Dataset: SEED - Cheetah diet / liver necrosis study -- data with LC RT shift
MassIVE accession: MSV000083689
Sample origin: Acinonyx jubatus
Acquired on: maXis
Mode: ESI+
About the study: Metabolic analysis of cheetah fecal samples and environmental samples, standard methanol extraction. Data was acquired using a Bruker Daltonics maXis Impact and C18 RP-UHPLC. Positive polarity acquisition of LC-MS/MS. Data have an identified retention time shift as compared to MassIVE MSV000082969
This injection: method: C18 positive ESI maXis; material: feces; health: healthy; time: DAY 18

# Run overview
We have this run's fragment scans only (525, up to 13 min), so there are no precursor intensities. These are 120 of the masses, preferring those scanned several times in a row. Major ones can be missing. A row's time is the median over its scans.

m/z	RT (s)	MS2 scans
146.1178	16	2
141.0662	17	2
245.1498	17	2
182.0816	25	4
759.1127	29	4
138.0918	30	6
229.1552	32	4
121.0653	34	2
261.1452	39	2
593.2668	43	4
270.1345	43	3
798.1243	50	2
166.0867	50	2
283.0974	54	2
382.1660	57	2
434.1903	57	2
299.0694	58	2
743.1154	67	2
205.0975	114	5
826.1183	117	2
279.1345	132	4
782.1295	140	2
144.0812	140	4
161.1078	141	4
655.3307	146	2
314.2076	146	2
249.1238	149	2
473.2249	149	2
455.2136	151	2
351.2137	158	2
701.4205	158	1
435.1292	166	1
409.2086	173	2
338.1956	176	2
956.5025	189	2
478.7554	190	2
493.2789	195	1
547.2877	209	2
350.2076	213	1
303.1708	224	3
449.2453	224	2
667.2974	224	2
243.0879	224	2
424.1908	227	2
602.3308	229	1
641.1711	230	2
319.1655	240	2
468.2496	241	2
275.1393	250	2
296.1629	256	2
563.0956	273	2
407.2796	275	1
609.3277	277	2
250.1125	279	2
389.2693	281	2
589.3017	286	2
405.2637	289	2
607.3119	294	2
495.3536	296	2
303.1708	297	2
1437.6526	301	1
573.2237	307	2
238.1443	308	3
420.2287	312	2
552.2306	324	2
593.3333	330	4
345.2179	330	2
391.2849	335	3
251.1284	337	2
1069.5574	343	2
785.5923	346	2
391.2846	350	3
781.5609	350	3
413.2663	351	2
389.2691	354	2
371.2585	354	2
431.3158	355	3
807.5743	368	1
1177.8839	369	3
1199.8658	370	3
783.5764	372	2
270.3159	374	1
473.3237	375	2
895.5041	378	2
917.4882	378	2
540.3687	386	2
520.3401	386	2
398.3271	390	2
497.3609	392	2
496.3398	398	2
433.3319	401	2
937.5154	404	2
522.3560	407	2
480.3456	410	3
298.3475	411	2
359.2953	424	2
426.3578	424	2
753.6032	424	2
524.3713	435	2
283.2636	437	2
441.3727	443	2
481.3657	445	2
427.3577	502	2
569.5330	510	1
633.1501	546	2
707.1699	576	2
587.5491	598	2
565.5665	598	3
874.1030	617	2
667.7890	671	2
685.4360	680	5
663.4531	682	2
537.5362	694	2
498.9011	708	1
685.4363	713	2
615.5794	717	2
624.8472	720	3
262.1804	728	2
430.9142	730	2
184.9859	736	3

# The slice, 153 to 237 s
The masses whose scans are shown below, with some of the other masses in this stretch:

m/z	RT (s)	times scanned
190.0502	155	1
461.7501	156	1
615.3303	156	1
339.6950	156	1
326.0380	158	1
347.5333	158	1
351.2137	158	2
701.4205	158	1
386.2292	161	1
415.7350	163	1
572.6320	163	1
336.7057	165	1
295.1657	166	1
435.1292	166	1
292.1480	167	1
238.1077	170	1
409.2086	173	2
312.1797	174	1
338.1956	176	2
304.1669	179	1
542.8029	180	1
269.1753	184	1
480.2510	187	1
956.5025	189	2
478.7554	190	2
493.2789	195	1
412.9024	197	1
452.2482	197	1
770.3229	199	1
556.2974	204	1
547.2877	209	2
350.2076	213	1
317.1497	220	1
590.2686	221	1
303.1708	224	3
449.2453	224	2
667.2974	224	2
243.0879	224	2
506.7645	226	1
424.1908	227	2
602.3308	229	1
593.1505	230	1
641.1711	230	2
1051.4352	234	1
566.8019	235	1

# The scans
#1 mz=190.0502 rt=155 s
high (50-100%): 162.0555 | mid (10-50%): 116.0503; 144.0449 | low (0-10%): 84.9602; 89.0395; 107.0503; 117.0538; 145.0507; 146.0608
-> Likely Kynurenic acid, O=C(O)c1cc(=O)c2ccccc2[nH]1 (C10H7NO3, [M+H]+). Likely class: Quinolines and derivatives.
Peak assignments:
- m/z 89.0395 C7H5+
- m/z 116.0503 C8H6N+
- m/z 144.0449 C9H6NO+
- m/z 162.0555 C9H8NO2+
Structure candidates for C10H7NO3 [M+H]+, most likely first:
- Kynurenic acid, O=C(O)c1cc(=O)c2ccccc2[nH]1, p=78%
- 8-hydroxy-2-quinolinecarboxylic acid, O=C(O)c1ccc2cccc(O)c2n1, p=5%
- something else, p=17%

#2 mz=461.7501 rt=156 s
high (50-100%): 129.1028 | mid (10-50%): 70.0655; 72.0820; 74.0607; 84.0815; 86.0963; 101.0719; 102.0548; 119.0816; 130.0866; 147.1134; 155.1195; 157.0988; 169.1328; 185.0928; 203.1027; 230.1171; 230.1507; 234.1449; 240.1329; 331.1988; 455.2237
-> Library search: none. No formula scored well. Fragments with one fitting formula: 147.1134 C6H15N2O2+, 130.0866 C6H12NO2+, 129.1028 C6H13N2O+, 119.0816 C4H11N2O2+, 102.0548 C4H8NO2+, 101.0719 C4H9N2O+, 86.0963 C5H12N+, 84.0815 C5H10N+, 74.0607 C3H8NO+, 70.0655 C4H8N+. Often a marker: 84.0815 (lysine or pipecolate immonium), 70.0655 (proline immonium); isomers are possible.

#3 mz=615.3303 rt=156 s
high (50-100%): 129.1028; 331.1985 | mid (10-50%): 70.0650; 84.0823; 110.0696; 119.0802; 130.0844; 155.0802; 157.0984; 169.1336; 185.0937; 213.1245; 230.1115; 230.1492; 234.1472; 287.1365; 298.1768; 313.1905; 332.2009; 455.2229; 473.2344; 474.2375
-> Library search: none. No formula scored well. Fragments with one fitting formula: 129.1028 C6H13N2O+, 70.0650 C4H8N+. Often a marker: 70.0650 (proline immonium); isomers are possible.

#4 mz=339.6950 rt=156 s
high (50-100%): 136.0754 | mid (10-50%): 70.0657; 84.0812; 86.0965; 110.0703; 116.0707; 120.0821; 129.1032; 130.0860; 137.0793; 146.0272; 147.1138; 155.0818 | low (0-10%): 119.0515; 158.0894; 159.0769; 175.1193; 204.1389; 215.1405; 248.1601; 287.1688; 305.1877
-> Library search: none. No formula scored well. Fragments with one fitting formula: 129.1032 C6H13N2O+, 116.0707 C5H10NO2+, 86.0965 C5H12N+, 84.0812 C5H10N+, 70.0657 C4H8N+. Often a marker: 84.0812 (lysine or pipecolate immonium); isomers are possible.

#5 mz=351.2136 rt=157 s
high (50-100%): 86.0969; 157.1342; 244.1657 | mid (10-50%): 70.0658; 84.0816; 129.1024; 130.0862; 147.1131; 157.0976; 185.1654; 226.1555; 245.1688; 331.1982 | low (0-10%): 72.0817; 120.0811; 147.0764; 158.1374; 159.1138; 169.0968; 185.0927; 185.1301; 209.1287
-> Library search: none. No formula scored well. Fragments with one fitting formula: 157.1342 C8H17N2O+, 157.0976 C7H13N2O2+, 147.1131 C6H15N2O2+, 147.0764 C5H11N2O3+, 129.1024 C6H13N2O+, 120.0811 C8H10N+, 86.0969 C5H12N+, 84.0816 C5H10N+, 70.0658 C4H8N+. Often a marker: 86.0969 (leucine or isoleucine immonium), 84.0816 (lysine or pipecolate immonium), 70.0658 (proline immonium); isomers are possible.

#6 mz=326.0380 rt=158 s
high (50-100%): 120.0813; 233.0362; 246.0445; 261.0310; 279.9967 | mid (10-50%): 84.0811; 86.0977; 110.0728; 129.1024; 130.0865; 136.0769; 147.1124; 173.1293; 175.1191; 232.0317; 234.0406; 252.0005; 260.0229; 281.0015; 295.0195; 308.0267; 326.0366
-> Likely Urothion, CSc1c(C(O)CO)sc2nc3nc(N)[nH]c(=O)c3nc12 (C11H11N5O3S2, [M+H]+).
Peak assignments:
- m/z 120.0813 C8H10N+
- m/z 136.0769 C8H10NO+
- m/z 233.0362 C9H7N5OS+•
- m/z 246.0445 C10H8N5OS+
- m/z 252.0005 C8H6N5OS2+
- m/z 261.0310 C10H7N5O2S+•
- m/z 279.9967 C9H6N5O2S2+
- m/z 295.0195 C10H9N5O2S2+•
- m/z 308.0267 C11H10N5O2S2+
- m/z 326.0366 C11H12N5O3S2+ precursor
Structure candidates for C11H11N5O3S2 [M+H]+, most likely first:
- Urothion, CSc1c(C(O)CO)sc2nc3nc(N)[nH]c(=O)c3nc12, p=73%
- something else, p=27%

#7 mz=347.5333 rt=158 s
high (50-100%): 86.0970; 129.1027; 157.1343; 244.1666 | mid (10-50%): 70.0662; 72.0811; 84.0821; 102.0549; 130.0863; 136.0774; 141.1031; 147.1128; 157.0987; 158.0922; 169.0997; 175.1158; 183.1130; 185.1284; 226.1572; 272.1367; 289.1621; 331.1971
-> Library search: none. No formula scored well. Fragments with one fitting formula: 147.1128 C6H15N2O2+, 141.1031 C7H13N2O+, 129.1027 C6H13N2O+, 102.0549 C4H8NO2+, 86.0970 C5H12N+, 72.0811 C4H10N+. Often a marker: 86.0970 (leucine or isoleucine immonium); isomers are possible.

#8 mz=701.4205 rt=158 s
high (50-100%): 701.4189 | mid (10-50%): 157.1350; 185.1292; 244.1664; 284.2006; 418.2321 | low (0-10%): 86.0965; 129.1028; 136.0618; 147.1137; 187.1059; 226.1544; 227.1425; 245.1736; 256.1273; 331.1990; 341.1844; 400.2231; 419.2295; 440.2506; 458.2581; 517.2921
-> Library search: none. No formula scored well. Fragments with one fitting formula: 129.1028 C6H13N2O+, 86.0965 C5H12N+.

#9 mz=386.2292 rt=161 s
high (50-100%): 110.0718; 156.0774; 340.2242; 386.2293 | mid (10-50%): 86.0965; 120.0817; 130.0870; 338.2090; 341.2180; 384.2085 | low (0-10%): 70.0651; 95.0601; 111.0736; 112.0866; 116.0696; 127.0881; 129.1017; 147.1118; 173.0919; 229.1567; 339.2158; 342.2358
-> Best ion formula, uncertain: C18H32N3O6+.
Peak assignments:
- m/z 70.0651 C4H8N+
- m/z 86.0965 C5H12N+
- m/z 95.0601 C5H7N2+
- m/z 110.0718 C5H8N3+
- m/z 112.0866 C5H10N3+
- m/z 120.0817 C8H10N+
- m/z 129.1017 C6H13N2O+
- m/z 130.0870 C6H12NO2+
- m/z 156.0774 C6H10N3O2+
- m/z 173.0919 C7H13N2O3+
- m/z 338.2090 C17H28N3O4+
- m/z 340.2242 C17H30N3O4+
- m/z 386.2293 C18H32N3O6+ precursor

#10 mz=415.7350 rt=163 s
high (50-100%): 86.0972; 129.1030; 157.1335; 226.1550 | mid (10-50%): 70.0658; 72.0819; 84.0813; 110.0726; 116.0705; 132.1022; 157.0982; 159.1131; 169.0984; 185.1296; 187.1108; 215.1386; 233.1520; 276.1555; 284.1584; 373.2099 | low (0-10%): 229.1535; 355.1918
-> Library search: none. No formula scored well. Fragments with one fitting formula: 159.1131 C7H15N2O2+, 132.1022 C6H14NO2+, 129.1030 C6H13N2O+, 116.0705 C5H10NO2+, 86.0972 C5H12N+, 84.0813 C5H10N+, 70.0658 C4H8N+. Often a marker: 86.0972 (leucine or isoleucine immonium), 84.0813 (lysine or pipecolate immonium), 70.0658 (proline immonium); isomers are possible.

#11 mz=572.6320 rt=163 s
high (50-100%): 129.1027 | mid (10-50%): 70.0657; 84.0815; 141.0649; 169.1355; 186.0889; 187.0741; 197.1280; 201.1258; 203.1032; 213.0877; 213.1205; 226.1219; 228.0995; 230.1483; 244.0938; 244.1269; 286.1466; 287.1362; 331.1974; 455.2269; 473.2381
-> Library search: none. No formula scored well. Fragments with one fitting formula: 129.1027 C6H13N2O+, 84.0815 C5H10N+, 70.0657 C4H8N+. Often a marker: 84.0815 (lysine or pipecolate immonium), 70.0657 (proline immonium); isomers are possible.

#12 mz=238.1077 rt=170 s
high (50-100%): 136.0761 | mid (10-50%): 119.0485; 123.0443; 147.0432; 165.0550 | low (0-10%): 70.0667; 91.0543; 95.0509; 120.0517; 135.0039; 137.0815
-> Tentatively 3-(4-hydroxyphenyl)-2-(propanoylamino)propanoic acid, CCC(=O)NC(Cc1ccc(O)cc1)C(=O)O (C12H15NO4, [M+H]+). Likely class: Carboxylic acids and derivatives.
Peak assignments:
- m/z 91.0543 C7H7+
- m/z 119.0485 C8H7O+
- m/z 123.0443 C7H7O2+
- m/z 136.0761 C8H10NO+
- m/z 165.0550 C9H9O3+
Structure candidates for C12H15NO4 [M+H]+, most likely first:
- 3-(4-hydroxyphenyl)-2-(propanoylamino)propanoic acid, CCC(=O)NC(Cc1ccc(O)cc1)C(=O)O, p=63%
- something else, p=37%

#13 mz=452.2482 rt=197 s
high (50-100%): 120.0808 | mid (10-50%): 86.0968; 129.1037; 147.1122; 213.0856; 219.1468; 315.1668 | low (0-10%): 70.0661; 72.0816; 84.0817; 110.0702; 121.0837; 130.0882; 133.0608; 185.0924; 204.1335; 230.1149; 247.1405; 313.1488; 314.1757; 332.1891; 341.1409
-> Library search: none. No formula scored well. Fragments with one fitting formula: 120.0808 C8H10N+, 86.0968 C5H12N+, 84.0817 C5H10N+, 72.0816 C4H10N+. Often a marker: 120.0808 (phenylalanine immonium), 86.0968 (leucine or isoleucine immonium); isomers are possible.

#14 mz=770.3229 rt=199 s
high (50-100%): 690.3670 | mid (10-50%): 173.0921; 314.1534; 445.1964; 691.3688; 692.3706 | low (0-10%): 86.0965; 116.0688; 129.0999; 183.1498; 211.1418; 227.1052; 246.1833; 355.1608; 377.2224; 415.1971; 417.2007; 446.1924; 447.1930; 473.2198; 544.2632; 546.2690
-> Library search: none. No formula scored well. Neutral losses: SO3 to 690.3670. Fragments with one fitting formula: 173.0921 C7H13N2O3+, 86.0965 C5H12N+.

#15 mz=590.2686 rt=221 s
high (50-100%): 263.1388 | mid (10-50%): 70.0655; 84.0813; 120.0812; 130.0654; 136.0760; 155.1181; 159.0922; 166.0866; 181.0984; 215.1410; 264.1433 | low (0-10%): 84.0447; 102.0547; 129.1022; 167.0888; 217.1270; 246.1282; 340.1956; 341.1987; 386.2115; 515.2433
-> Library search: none. No formula scored well. Fragments with one fitting formula: 159.0922 C10H11N2+, 155.1181 C8H15N2O+, 136.0760 C8H10NO+, 130.0654 C9H8N+, 120.0812 C8H10N+, 102.0547 C4H8NO2+, 84.0813 C5H10N+, 84.0447 C4H6NO+, 70.0655 C4H8N+. Often a marker: 159.0922 (tryptophan immonium), 130.0654 (indole methylene), 120.0812 (phenylalanine immonium); isomers are possible.

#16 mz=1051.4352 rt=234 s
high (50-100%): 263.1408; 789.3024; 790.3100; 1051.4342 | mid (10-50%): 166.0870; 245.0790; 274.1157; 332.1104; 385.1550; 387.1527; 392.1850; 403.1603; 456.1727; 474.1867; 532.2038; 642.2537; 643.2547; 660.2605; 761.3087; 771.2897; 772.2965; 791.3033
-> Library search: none. No formula scored well. Fragments with one fitting formula: 166.0870 C9H12NO2+.

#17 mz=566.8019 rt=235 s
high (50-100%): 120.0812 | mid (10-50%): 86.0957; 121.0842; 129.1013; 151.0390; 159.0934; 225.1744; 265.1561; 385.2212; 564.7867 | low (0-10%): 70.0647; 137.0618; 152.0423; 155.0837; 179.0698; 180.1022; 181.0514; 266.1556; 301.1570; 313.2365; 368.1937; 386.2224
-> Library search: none. No formula scored well. Fragments with one fitting formula: 120.0812 C8H10N+, 70.0647 C4H8N+. Often a marker: 120.0812 (phenylalanine immonium); isomers are possible.

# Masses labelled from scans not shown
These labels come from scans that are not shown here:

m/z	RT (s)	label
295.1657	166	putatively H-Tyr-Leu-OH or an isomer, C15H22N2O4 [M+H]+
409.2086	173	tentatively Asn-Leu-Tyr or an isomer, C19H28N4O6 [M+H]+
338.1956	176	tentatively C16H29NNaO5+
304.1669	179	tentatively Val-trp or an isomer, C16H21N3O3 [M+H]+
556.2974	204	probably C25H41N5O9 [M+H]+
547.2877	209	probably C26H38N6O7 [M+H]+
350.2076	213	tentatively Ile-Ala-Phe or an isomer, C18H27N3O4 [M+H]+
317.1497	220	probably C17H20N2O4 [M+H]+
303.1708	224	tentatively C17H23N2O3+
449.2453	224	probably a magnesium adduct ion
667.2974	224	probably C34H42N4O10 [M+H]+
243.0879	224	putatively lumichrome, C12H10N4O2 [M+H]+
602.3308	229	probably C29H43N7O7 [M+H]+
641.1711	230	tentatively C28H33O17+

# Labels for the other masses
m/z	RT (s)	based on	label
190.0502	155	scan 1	likely Kynurenic acid, C10H7NO3 [M+H]+
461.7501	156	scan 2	not assigned
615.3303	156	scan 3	not assigned
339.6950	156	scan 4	not assigned
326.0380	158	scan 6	likely Urothion, C11H11N5O3S2 [M+H]+
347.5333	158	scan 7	not assigned
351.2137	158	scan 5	not assigned
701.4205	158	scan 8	not assigned
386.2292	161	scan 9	tentatively C18H32N3O6+
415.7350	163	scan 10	not assigned
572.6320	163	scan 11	not assigned
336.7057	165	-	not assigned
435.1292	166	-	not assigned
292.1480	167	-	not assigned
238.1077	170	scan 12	tentatively 3-(4-hydroxyphenyl)-2-(propanoylamino)propanoic acid, C12H15NO4 [M+H]+
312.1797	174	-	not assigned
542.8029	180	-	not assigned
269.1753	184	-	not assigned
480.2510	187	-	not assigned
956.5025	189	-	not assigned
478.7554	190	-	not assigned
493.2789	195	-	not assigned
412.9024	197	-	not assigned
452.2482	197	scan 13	not assigned
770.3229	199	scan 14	not assigned
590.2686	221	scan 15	not assigned
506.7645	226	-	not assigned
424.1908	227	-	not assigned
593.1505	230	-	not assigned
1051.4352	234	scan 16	not assigned
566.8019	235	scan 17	not assigned